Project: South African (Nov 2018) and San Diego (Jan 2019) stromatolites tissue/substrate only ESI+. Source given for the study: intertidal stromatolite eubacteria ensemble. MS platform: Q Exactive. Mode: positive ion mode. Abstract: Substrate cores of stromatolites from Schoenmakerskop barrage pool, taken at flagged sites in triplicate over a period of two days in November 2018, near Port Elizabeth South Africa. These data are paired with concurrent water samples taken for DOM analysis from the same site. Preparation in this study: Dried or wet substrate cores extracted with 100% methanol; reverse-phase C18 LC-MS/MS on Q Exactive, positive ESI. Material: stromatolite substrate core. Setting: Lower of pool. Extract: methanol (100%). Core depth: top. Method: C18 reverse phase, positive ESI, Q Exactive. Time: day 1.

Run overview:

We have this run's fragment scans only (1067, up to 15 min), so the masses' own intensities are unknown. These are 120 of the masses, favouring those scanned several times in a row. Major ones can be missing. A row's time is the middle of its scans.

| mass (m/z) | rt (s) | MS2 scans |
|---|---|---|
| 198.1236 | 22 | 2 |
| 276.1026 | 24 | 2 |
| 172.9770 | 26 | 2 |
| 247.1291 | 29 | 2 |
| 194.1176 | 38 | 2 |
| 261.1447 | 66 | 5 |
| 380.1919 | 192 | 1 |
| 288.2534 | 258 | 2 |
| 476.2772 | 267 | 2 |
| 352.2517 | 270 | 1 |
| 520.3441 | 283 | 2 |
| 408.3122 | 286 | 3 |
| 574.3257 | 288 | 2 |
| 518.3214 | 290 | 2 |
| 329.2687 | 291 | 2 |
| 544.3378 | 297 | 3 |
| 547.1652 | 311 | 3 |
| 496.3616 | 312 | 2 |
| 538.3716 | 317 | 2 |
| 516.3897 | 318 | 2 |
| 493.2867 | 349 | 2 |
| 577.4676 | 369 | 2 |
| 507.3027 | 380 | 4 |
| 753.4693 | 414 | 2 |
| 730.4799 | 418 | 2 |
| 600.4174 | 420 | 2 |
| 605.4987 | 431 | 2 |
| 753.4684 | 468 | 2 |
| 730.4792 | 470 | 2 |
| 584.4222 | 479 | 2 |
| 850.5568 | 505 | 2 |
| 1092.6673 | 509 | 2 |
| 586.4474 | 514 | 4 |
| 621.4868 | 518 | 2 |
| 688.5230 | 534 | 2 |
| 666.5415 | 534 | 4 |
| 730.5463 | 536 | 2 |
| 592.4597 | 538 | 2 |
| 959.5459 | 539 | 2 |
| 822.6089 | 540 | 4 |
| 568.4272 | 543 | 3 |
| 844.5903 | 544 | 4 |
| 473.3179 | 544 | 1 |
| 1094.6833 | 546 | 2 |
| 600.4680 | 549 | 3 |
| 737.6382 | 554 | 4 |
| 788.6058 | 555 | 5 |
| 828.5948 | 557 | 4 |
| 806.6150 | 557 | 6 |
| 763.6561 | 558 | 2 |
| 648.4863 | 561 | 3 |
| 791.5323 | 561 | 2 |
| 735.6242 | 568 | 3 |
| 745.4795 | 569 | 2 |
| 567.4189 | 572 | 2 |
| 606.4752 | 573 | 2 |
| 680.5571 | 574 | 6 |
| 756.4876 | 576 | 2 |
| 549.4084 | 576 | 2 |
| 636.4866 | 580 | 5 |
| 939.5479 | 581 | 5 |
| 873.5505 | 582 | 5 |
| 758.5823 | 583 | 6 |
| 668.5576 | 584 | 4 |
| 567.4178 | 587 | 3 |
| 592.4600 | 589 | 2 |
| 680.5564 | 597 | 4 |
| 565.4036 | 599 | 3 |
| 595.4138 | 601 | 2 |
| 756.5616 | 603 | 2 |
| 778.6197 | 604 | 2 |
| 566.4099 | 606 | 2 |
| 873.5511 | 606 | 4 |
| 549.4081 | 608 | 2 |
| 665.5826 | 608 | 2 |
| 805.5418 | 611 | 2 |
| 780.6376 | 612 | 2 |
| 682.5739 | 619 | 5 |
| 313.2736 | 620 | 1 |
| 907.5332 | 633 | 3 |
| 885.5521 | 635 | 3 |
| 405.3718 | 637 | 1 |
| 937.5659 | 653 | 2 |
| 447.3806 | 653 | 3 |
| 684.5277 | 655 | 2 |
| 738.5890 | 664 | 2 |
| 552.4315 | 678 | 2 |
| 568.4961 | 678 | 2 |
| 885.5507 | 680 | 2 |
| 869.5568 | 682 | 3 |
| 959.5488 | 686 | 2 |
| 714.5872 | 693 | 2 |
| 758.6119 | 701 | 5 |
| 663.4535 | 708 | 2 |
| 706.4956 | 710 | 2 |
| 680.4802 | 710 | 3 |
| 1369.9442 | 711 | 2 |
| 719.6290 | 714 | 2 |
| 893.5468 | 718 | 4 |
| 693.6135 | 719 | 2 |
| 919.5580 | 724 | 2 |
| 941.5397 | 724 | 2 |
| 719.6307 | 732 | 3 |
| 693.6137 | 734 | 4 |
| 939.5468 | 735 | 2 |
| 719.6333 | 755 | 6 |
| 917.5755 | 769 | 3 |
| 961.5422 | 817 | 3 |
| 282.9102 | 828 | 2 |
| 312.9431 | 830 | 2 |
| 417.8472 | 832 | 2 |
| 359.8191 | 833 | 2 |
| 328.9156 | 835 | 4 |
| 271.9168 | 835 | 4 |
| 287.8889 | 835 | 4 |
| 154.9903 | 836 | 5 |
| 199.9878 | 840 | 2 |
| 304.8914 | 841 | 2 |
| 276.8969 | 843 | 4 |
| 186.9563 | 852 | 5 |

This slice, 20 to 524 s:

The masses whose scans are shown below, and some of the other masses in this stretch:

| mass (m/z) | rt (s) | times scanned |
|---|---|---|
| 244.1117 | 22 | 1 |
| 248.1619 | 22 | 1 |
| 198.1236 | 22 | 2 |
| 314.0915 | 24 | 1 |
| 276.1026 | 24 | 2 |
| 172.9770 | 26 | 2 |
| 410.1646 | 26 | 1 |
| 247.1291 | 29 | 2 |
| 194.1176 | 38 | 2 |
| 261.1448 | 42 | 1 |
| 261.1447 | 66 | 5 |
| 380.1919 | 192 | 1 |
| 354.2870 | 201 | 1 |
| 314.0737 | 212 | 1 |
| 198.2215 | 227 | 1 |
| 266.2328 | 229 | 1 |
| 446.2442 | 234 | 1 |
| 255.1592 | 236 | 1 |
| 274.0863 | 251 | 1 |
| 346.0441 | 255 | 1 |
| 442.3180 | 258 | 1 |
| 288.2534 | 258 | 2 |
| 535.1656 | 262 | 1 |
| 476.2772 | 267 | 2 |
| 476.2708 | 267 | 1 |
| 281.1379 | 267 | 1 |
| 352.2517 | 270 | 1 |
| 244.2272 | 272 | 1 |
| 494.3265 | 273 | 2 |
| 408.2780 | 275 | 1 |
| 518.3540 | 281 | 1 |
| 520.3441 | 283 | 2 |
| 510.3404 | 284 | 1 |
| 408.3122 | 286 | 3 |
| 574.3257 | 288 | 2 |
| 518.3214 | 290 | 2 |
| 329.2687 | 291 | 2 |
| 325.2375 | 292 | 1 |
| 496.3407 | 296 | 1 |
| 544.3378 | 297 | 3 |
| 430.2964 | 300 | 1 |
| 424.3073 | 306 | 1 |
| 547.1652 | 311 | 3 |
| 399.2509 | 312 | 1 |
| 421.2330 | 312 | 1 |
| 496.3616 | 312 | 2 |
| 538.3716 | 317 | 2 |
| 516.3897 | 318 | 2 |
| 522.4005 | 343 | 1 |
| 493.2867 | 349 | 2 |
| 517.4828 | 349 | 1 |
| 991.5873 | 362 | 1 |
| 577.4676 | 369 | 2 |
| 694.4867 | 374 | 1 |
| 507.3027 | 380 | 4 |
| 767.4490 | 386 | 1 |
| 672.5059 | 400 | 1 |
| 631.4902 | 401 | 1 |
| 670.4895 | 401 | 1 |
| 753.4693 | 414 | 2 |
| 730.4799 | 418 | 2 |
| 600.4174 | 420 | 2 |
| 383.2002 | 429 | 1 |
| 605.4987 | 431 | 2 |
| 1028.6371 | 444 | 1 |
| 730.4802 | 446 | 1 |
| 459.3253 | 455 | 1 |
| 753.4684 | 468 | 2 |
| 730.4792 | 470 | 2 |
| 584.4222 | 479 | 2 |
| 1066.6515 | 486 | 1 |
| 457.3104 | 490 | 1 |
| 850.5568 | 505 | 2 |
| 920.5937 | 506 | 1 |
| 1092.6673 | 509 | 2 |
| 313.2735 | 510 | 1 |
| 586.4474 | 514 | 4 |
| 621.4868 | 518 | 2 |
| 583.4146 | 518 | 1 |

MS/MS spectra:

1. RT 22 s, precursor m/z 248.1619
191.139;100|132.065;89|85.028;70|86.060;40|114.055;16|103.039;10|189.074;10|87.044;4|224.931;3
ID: Low-mass fragments fit 132.065 C5H10NO3+, 114.055 C5H8NO2+, 103.039 C4H7O3+, 86.060 C4H8NO+, 85.028 C4H5O2+.

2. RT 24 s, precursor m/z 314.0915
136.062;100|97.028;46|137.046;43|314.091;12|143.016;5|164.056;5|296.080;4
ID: [M+H]+ of C11H15N5O4S, probably 5'-Deoxy-5'-(methylsulfinyl)adenosine, C[S+]([O-])CC1OC(n2cnc3c(N)ncnc32)C(O)C1O. Estimated probability 0.70. Class: 5'-deoxyribonucleosides.
Structure candidates for C11H15N5O4S [M+H]+, most likely first:
- 5'-Deoxy-5'-(methylsulfinyl)adenosine, C[S+]([O-])CC1OC(n2cnc3c(N)ncnc32)C(O)C1O: 70%
- something else: 30%
Peak assignments:
- 314.091 precursor
- 296.080 C11H14N5O3S+ loss of H2O
- 164.056 C6H6N5O+
- 143.016 C6H7O2S+
- 137.046 C5H5N4O+
- 136.062 C5H6N5+ protonated adenine
- 97.028 C5H5O2+

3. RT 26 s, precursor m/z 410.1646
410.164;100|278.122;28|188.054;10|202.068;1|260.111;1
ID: Likely formula C15H25N5O7 ([M+Na]+, ion C15H25N5NaO7+). This ion alone may not settle the call. Estimated probability 0.72.
Peak assignments:
- 410.164 precursor
- 278.122 C10H17N5NaO3+
- 202.068 C6H13NNaO5+
- 188.054 C6H7N5NaO+

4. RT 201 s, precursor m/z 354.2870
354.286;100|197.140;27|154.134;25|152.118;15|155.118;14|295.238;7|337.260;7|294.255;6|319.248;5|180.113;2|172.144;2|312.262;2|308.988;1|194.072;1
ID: Candidate ion formulas, none certain: C18H36N5O2+, score 0.88. Top candidate: [M+H]+ of C18H35N5O2. Under C18H36N5O2+: peaks explained: 337.260 C18H33N4O2+, 319.248 C18H31N4O+, 295.238 C17H31N2O2+, 294.255 C17H32N3O+, 197.140 C9H17N4O+, 180.113 C9H14N3O+, 172.144 C8H18N3O+, 155.118 C8H15N2O+, 154.134 C8H16N3+, 152.118 C8H14N3+. Neutral losses: NH3 to 337.260.

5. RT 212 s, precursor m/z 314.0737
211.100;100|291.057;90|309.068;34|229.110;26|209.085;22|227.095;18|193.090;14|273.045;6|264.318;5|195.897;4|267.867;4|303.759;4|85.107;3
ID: Likely calcium adduct ion: CaC12H20NO4S+. Estimated probability 0.52.

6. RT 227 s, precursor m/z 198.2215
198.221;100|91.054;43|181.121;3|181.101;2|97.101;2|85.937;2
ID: Ion formula probably C13H28N+.

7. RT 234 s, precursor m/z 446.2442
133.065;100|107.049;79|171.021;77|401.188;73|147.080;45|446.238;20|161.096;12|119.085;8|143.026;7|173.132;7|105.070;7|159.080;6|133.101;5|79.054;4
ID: Candidate ion formulas, none certain: C25H37NO4P+, score 0.34. Low-mass fragments fit 173.132 C13H17+, 133.101 C10H13+, 119.085 C9H11+, 107.049 C7H7O+, 105.070 C8H9+.

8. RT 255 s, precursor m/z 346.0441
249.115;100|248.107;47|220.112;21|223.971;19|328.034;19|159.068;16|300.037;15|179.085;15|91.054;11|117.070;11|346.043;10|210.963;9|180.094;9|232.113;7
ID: Likely formula C17H16BrNO2 ([M+H]+, ion C17H17BrNO2+). Estimated probability 0.89.
Peak assignments:
- 346.043 precursor
- 328.034 C17H15BrNO+ loss of H2O
- 300.037 C16H15BrN+ loss of CH2O2
- 249.115 C17H15NO+•
- 248.107 C17H14NO+
- 232.113 C17H14N+
- 223.971 C9H7BrNO+
- 220.112 C16H14N+
- 179.085 C14H11+
- 159.068 C10H9NO+•
- 117.070 C9H9+
- 91.054 C7H7+

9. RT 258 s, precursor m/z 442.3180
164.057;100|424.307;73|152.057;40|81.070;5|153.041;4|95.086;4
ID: Likely formula C25H39N5O2 ([M+H]+, ion C25H40N5O2+). Estimated probability 0.86.
Peak assignments:
- 424.307 C25H38N5O+ loss of H2O
- 164.057 C6H6N5O+
- 153.041 C5H5N4O2+
- 152.057 C5H6N5O+
- 81.070 C6H9+

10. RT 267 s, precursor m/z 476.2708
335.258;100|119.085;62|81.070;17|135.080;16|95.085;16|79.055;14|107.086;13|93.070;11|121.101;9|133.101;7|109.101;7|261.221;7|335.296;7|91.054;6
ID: Low-mass fragments fit 135.080 C9H11O+, 133.101 C10H13+, 121.101 C9H13+, 119.085 C9H11+, 109.101 C8H13+, 107.086 C8H11+, 95.085 C7H11+, 93.070 C7H9+, 91.054 C7H7+, 81.070 C6H9+, 79.055 C6H7+.

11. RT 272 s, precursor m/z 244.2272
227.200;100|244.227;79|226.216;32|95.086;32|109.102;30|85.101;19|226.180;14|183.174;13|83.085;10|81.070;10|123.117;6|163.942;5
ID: Tentatively N-lauroylethanolamine, CCCCCCCCCCCC(=O)NCCO or a related isomer (C14H29NO2, [M+H]+). Estimated probability 0.51. Class: Organonitrogen compounds.
Peak assignments:
- 244.227 precursor
- 227.200 C14H27O2+ loss of NH3
- 226.216 C14H28NO+ loss of H2O
- 183.174 C12H23O+ loss of C2H7NO
- 123.117 C9H15+
- 109.102 C8H13+
- 95.086 C7H11+
- 85.101 C6H13+
- 83.085 C6H11+
- 81.070 C6H9+

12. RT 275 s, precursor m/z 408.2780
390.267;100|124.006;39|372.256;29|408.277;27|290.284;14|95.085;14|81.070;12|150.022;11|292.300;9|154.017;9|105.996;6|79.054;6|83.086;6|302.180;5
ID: Ion formula probably C20H42NO5S+. Estimated probability 0.79.
Structure candidates for C20H41NO5S [M+H]+, most likely first:
- 1-(2-hydroxyethylamino)-1-oxooctadecane-2-sulfonic acid, CCCCCCCCCCCCCCCCC(C(=O)NCCO)S(=O)(=O)O: 10%
- something else: 90%
Peak assignments:
- 408.277 precursor
- 390.267 C20H40NO4S+ loss of H2O
- 372.256 C20H38NO3S+ loss of 2 H2O
- 154.017 C3H8NO4S+
- 150.022 C4H8NO3S+
- 124.006 C2H6NO3S+
- 105.996 C2H4NO2S+
- 95.085 C7H11+
- 83.086 C6H11+
- 81.070 C6H9+
- 79.054 C6H7+

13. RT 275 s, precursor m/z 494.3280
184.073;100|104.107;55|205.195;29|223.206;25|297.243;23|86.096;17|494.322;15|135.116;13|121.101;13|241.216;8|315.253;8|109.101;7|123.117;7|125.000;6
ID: Candidate ion formulas, none certain: C31H44NO4+, score 0.47; C28H48NO4S+, score 0.14. Low-mass fragments fit 135.116 C10H15+, 123.117 C9H15+, 121.101 C9H13+, 109.101 C8H13+, 104.107 C5H14NO+, 86.096 C5H12N+. Possible markers: 104.107 (choline).

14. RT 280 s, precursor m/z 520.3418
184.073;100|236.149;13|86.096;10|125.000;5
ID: Likely formula C26H50NO7P ([M+H]+, ion C26H51NO7P+). Estimated probability 0.93. Class: Glycerophospholipids.
Peak assignments:
- 184.073 C5H15NO4P+
- 125.000 C2H6O4P+
- 86.096 C5H12N+

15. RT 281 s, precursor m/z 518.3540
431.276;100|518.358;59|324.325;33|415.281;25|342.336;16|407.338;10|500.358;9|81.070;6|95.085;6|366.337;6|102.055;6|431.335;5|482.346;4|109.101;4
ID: Low-mass fragments fit 102.055 C4H8NO2+, 95.085 C7H11+, 81.070 C6H9+.

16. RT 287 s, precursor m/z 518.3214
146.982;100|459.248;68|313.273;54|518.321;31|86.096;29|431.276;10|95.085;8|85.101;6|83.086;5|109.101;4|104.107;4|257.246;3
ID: Probably LPC 16:0, C24H50NO7P, as [M+Na]+. Estimated probability 0.71.
Peak assignments:
- 518.321 precursor
- 459.248 C21H41NaO7P+ loss of C3H9N
- 313.273 C19H37O3+
- 146.982 C2H5NaO4P+
- 95.085 C7H11+
- 86.096 C5H12N+
- 85.101 C6H13+
- 83.086 C6H11+

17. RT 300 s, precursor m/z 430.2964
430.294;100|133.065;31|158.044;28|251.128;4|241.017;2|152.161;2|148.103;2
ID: Ion formula probably C25H37N5Na+. This ion alone may not settle the call. Estimated probability 0.71.
Peak assignments:
- 430.294 precursor
- 251.128 C15H15N4+
- 158.044 C5H5N5Na+

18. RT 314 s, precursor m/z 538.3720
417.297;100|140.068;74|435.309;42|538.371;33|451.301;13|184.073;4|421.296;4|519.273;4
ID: Ion formula probably C28H53NNaO7+. This scan alone may not settle the call. Estimated probability 0.75.
Peak assignments:
- 538.371 precursor
- 451.301 C24H44NaO6+ loss of C4H9NO
- 417.297 C24H42NaO4+
- 140.068 C5H11NNaO2+

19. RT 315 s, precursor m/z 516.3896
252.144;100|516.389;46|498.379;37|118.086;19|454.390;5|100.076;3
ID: Tentatively LDGCC 18:1, CCCCCCCCC=CCCCCCCCC(=O)OCC(O)COC(OCC[N+](C)(C)C)C(=O)[O-] or a related isomer (C28H53NO7, [M+H]+). Estimated probability 0.70.
Structure candidates for C28H53NO7 [M+H]+, most likely first:
- LDGCC 18:1, CCCCCCCCC=CCCCCCCCC(=O)OCC(O)COC(OCC[N+](C)(C)C)C(=O)[O-]: 28%
- something else: 72%
Peak assignments:
- 516.389 precursor
- 498.379 C28H52NO6+ loss of H2O
- 454.390 C27H52NO4+ loss of CH2O3
- 252.144 C10H22NO6+
- 118.086 C5H12NO2+

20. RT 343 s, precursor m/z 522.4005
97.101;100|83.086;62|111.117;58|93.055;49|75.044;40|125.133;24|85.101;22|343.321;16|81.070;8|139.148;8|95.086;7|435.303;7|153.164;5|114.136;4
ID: Tentatively the lipid MGMG O-18:1 (C27H52O8, [M+NH4]+). Estimated probability 0.73.
Peak assignments:
- 343.321 C21H43O3+
- 153.164 C11H21+
- 139.148 C10H19+
- 125.133 C9H17+
- 111.117 C8H15+
- 97.101 C7H13+
- 95.086 C7H11+
- 93.055 C3H9O3+
- 85.101 C6H13+
- 83.086 C6H11+
- 81.070 C6H9+
- 75.044 C3H7O2+

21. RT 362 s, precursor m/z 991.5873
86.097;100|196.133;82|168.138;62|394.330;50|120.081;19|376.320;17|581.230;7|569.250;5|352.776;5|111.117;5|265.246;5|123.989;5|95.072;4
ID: Low-mass fragments fit 168.138 C10H18NO+, 120.081 C8H10N+, 86.097 C5H12N+. Possible markers: 120.081 (phenylalanine immonium), 86.097 (leucine or isoleucine immonium).

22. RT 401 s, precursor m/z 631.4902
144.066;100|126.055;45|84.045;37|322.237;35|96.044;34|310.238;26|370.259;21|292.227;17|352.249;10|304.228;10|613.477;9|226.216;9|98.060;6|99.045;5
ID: Likely formula C34H66N2O8 ([M+H]+, ion C34H67N2O8+). Estimated probability 0.86.
Structure candidates for C34H66N2O8 [M+H]+, most likely first:
- CCCCCCCCCCCC(O)CC(=O)NC(C=O)C(NC(=O)CC(O)CCCCCCCCCCC)C(O)C(O)CO: 15%
- CCCCCCCCCCCC(O)CC(=O)NC1C(O)OC(CO)C(O)C1NC(=O)CC(O)CCCCCCCCCCC (in silico): 6%
- something else: 79%
Peak assignments:
- 613.477 C34H65N2O7+ loss of H2O
- 370.259 C20H36NO5+
- 322.237 C19H32NO3+
- 310.238 C18H32NO3+
- 304.228 C19H30NO2+
- 292.227 C18H30NO2+
- 226.216 C14H28NO+
- 144.066 C6H10NO3+
- 126.055 C6H8NO2+
- 99.045 C5H7O2+
- 98.060 C5H8NO+
- 96.044 C5H6NO+
- 84.045 C4H6NO+

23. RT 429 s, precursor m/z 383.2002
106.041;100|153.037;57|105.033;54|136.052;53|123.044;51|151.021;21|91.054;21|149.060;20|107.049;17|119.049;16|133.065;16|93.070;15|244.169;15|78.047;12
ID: Candidate ion formulas, none certain: C19H31N2O4S+, score 0.56. Top candidate: [M+H]+ of C19H30N2O4S. Under C19H31N2O4S+: assigned ions: 244.169 C16H22NO+, 153.037 C8H9OS+, 151.021 C8H7OS+, 149.060 C9H9O2+, 133.065 C9H9O+, 123.044 C7H7O2+, 119.049 C8H7O+, 107.049 C7H7O+, 105.033 C7H5O+, 93.070 C7H9+, 91.054 C7H7+.

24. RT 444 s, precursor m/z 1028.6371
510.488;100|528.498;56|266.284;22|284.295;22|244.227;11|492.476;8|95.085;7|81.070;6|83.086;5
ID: Low-mass fragments fit 95.085 C7H11+, 83.086 C6H11+, 81.070 C6H9+.

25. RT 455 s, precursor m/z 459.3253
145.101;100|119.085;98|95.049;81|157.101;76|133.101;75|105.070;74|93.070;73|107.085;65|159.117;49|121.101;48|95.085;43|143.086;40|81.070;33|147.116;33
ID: Ion formula probably C32H43O2+. Estimated probability 0.75.
Structure candidates for C32H42O2 [M+H]+, most likely first:
- CC(C=CC=C(C)C=CC=O)=CC=CC=C(C)C=CC=C(C)C=CC1=C(C)CC(O)CC1(C)C: 18%
- something else: 82%
Peak assignments:
- 159.117 C12H15+
- 157.101 C12H13+
- 147.116 C11H15+
- 145.101 C11H13+
- 143.086 C11H11+
- 133.101 C10H13+
- 121.101 C9H13+
- 119.085 C9H11+
- 107.085 C8H11+
- 105.070 C8H9+
- 95.085 C7H11+
- 95.049 C6H7O+
- 93.070 C7H9+
- 81.070 C6H9+

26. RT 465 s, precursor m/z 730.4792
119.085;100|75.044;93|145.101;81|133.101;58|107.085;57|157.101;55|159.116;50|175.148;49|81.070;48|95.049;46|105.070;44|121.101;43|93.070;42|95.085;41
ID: Candidate ion formulas, none certain: C42H69NO7P+, score 0.21. Low-mass fragments fit 159.116 C12H15+, 157.101 C12H13+, 145.101 C11H13+, 133.101 C10H13+, 121.101 C9H13+, 119.085 C9H11+, 107.085 C8H11+, 105.070 C8H9+, 95.085 C7H11+, 95.049 C6H7O+, 93.070 C7H9+, 81.070 C6H9+, 75.044 C3H7O2+.

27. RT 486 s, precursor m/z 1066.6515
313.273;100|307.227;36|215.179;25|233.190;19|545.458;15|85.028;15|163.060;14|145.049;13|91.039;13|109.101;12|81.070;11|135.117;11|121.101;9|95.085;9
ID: Low-mass fragments fit 135.117 C10H15+, 121.101 C9H13+, 109.101 C8H13+, 95.085 C7H11+, 91.039 C3H7O3+, 85.028 C4H5O2+, 81.070 C6H9+.

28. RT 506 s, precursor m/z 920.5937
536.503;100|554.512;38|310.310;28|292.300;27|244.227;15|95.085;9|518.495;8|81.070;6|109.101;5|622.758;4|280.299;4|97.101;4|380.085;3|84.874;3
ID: Low-mass fragments fit 109.101 C8H13+, 95.085 C7H11+, 81.070 C6H9+.

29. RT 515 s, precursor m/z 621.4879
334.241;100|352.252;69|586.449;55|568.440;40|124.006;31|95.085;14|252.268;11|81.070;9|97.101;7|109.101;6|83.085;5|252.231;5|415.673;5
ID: Tentatively CCCCCCCCC=CCCCCC(O)C(=O)NC(CS(=O)(=O)O)C(O)CCCCCCCCCCCCCC or a related isomer (C33H65NO6S, [M+NH4]+). Estimated probability 0.59. Class: Fatty Acyls.
Peak assignments:
- 586.449 C33H64NO5S+ loss of H2O + NH3
- 568.440 C33H62NO4S+ loss of 2 H2O + NH3
- 352.252 C17H38NO4S+
- 334.241 C17H36NO3S+
- 252.268 C17H34N+
- 252.231 C16H30NO+
- 124.006 C2H6NO3S+
- 109.101 C8H13+
- 97.101 C7H13+
- 95.085 C7H11+
- 83.085 C6H11+
- 81.070 C6H9+

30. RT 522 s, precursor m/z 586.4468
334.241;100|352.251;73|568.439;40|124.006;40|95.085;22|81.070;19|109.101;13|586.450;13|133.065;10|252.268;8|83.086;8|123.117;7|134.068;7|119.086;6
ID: Comes out with scan 29, and together they fit one molecule, C33H65NO6S, as [M+NH4]+ there and [M+H-H2O]+ here. That would make the ion C33H64NO5S+.
Peak assignments:
- 586.450 precursor
- 568.439 C33H62NO4S+ loss of H2O
- 352.251 C17H38NO4S+
- 334.241 C17H36NO3S+
- 252.268 C17H34N+
- 133.065 C9H9O+
- 124.006 C2H6NO3S+
- 123.117 C9H15+
- 119.086 C9H11+
- 109.101 C8H13+
- 95.085 C7H11+
- 83.086 C6H11+
- 81.070 C6H9+

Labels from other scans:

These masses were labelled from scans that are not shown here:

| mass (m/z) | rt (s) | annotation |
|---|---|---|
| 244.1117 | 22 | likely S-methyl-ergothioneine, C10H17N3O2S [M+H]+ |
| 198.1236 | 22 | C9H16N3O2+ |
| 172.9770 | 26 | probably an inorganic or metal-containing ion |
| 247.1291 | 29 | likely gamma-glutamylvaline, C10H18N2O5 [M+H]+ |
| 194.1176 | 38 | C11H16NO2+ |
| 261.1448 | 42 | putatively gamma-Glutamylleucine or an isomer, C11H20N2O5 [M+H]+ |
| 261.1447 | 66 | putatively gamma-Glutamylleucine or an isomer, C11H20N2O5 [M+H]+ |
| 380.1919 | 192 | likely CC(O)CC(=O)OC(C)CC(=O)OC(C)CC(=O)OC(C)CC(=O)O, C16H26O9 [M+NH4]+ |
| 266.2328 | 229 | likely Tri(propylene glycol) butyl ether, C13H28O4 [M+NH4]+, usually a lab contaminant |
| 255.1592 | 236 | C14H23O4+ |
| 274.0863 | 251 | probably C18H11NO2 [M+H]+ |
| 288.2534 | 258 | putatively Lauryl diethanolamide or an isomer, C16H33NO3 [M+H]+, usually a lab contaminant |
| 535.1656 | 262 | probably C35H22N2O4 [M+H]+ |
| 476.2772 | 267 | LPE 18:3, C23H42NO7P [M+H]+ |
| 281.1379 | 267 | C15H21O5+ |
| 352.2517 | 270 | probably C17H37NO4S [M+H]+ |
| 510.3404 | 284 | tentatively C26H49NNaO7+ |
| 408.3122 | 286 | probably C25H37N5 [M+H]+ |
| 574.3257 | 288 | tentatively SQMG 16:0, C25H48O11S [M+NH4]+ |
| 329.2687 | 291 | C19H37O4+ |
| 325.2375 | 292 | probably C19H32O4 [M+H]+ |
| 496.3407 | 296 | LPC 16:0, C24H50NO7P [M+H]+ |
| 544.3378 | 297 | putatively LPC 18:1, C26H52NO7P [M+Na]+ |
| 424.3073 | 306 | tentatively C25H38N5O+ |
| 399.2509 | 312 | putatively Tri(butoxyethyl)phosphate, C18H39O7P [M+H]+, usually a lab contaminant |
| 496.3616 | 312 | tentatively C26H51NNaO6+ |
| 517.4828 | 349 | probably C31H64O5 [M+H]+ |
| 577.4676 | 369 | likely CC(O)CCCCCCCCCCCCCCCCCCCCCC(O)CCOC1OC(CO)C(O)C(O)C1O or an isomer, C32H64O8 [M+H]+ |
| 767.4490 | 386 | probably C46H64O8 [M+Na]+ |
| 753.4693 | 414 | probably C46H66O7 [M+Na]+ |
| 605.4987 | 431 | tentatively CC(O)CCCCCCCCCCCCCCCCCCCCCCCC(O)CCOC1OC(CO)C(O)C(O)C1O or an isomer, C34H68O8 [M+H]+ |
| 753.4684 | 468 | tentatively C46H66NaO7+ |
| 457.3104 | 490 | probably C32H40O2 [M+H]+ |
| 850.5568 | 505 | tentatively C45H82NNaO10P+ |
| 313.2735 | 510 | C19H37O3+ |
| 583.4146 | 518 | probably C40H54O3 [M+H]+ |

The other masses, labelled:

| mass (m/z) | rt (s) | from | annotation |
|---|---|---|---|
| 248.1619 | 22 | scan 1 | unknown |
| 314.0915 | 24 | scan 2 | likely 5'-Deoxy-5'-(methylsulfinyl)adenosine, C11H15N5O4S [M+H]+ |
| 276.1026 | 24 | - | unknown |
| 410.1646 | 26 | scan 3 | probably C15H25N5O7 [M+Na]+ |
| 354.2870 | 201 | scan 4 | unknown |
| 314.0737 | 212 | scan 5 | probably a calcium adduct ion |
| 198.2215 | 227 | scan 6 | tentatively C13H28N+ |
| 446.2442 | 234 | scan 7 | unknown |
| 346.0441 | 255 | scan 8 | probably C17H16BrNO2 [M+H]+ |
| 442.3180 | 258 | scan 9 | probably C25H39N5O2 [M+H]+ |
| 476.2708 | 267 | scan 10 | unknown |
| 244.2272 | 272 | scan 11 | tentatively N-lauroylethanolamine or an isomer, C14H29NO2 [M+H]+ |
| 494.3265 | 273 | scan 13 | unknown |
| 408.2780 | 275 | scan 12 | tentatively C20H42NO5S+ |
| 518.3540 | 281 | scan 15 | unknown |
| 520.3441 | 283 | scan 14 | probably C26H50NO7P [M+H]+ |
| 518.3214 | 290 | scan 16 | likely LPC 16:0, C24H50NO7P [M+Na]+ |
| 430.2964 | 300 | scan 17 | tentatively C25H37N5Na+ |
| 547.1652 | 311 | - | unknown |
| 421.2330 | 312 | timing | probably [M+Na]+ of the molecule that gives 399.2509 (putatively Tri(butoxyethyl)phosphate), usually a lab contaminant |
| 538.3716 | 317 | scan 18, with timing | probably [M+Na]+ of the molecule that gives 516.3897 (tentatively LDGCC 18:1 or an isomer) |
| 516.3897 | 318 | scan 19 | tentatively LDGCC 18:1 or an isomer, C28H53NO7 [M+H]+ |
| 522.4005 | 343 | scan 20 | tentatively MGMG O-18:1, C27H52O8 [M+NH4]+ |
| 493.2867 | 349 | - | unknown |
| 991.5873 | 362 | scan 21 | unknown |
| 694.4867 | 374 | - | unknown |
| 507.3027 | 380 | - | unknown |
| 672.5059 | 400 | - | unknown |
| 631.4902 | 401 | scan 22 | probably C34H66N2O8 [M+H]+ |
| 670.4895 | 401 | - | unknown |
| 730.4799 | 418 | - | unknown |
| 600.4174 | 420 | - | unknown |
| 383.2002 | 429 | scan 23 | unknown |
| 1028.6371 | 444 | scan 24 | unknown |
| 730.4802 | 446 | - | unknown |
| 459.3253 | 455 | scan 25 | tentatively C32H43O2+ |
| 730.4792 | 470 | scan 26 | unknown |
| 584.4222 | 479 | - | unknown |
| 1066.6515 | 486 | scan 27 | unknown |
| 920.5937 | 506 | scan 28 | unknown |
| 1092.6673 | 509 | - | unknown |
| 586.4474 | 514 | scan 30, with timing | probably [M+H-H2O]+ of the molecule that gives 621.4868 (C33H65NO6S) |
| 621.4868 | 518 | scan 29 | tentatively CCCCCCCCC=CCCCCC(O)C(=O)NC(CS(=O)(=O)O)C(O)CCCCCCCCCCCCCC or an isomer, C33H65NO6S [M+NH4]+ |

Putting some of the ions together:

- At 312 s, 2 masses probably come from one molecule, putatively Tri(butoxyethyl)phosphate (C18H39O7P), usually a lab contaminant: 399.2509 [M+H]+ and 421.2330 [M+Na]+.
- At 318 s, 2 masses probably come from one molecule, tentatively LDGCC 18:1 or an isomer (C28H53NO7): 516.3897 [M+H]+ and 538.3716 [M+Na]+.
- At 518 s, 2 masses probably come from one molecule, tentatively CCCCCCCCC=CCCCCC(O)C(=O)NC(CS(=O)(=O)O)C(O)CCCCCCCCCCCCCC or an isomer (C33H65NO6S): 621.4868 [M+NH4]+ and 586.4474 [M+H-H2O]+.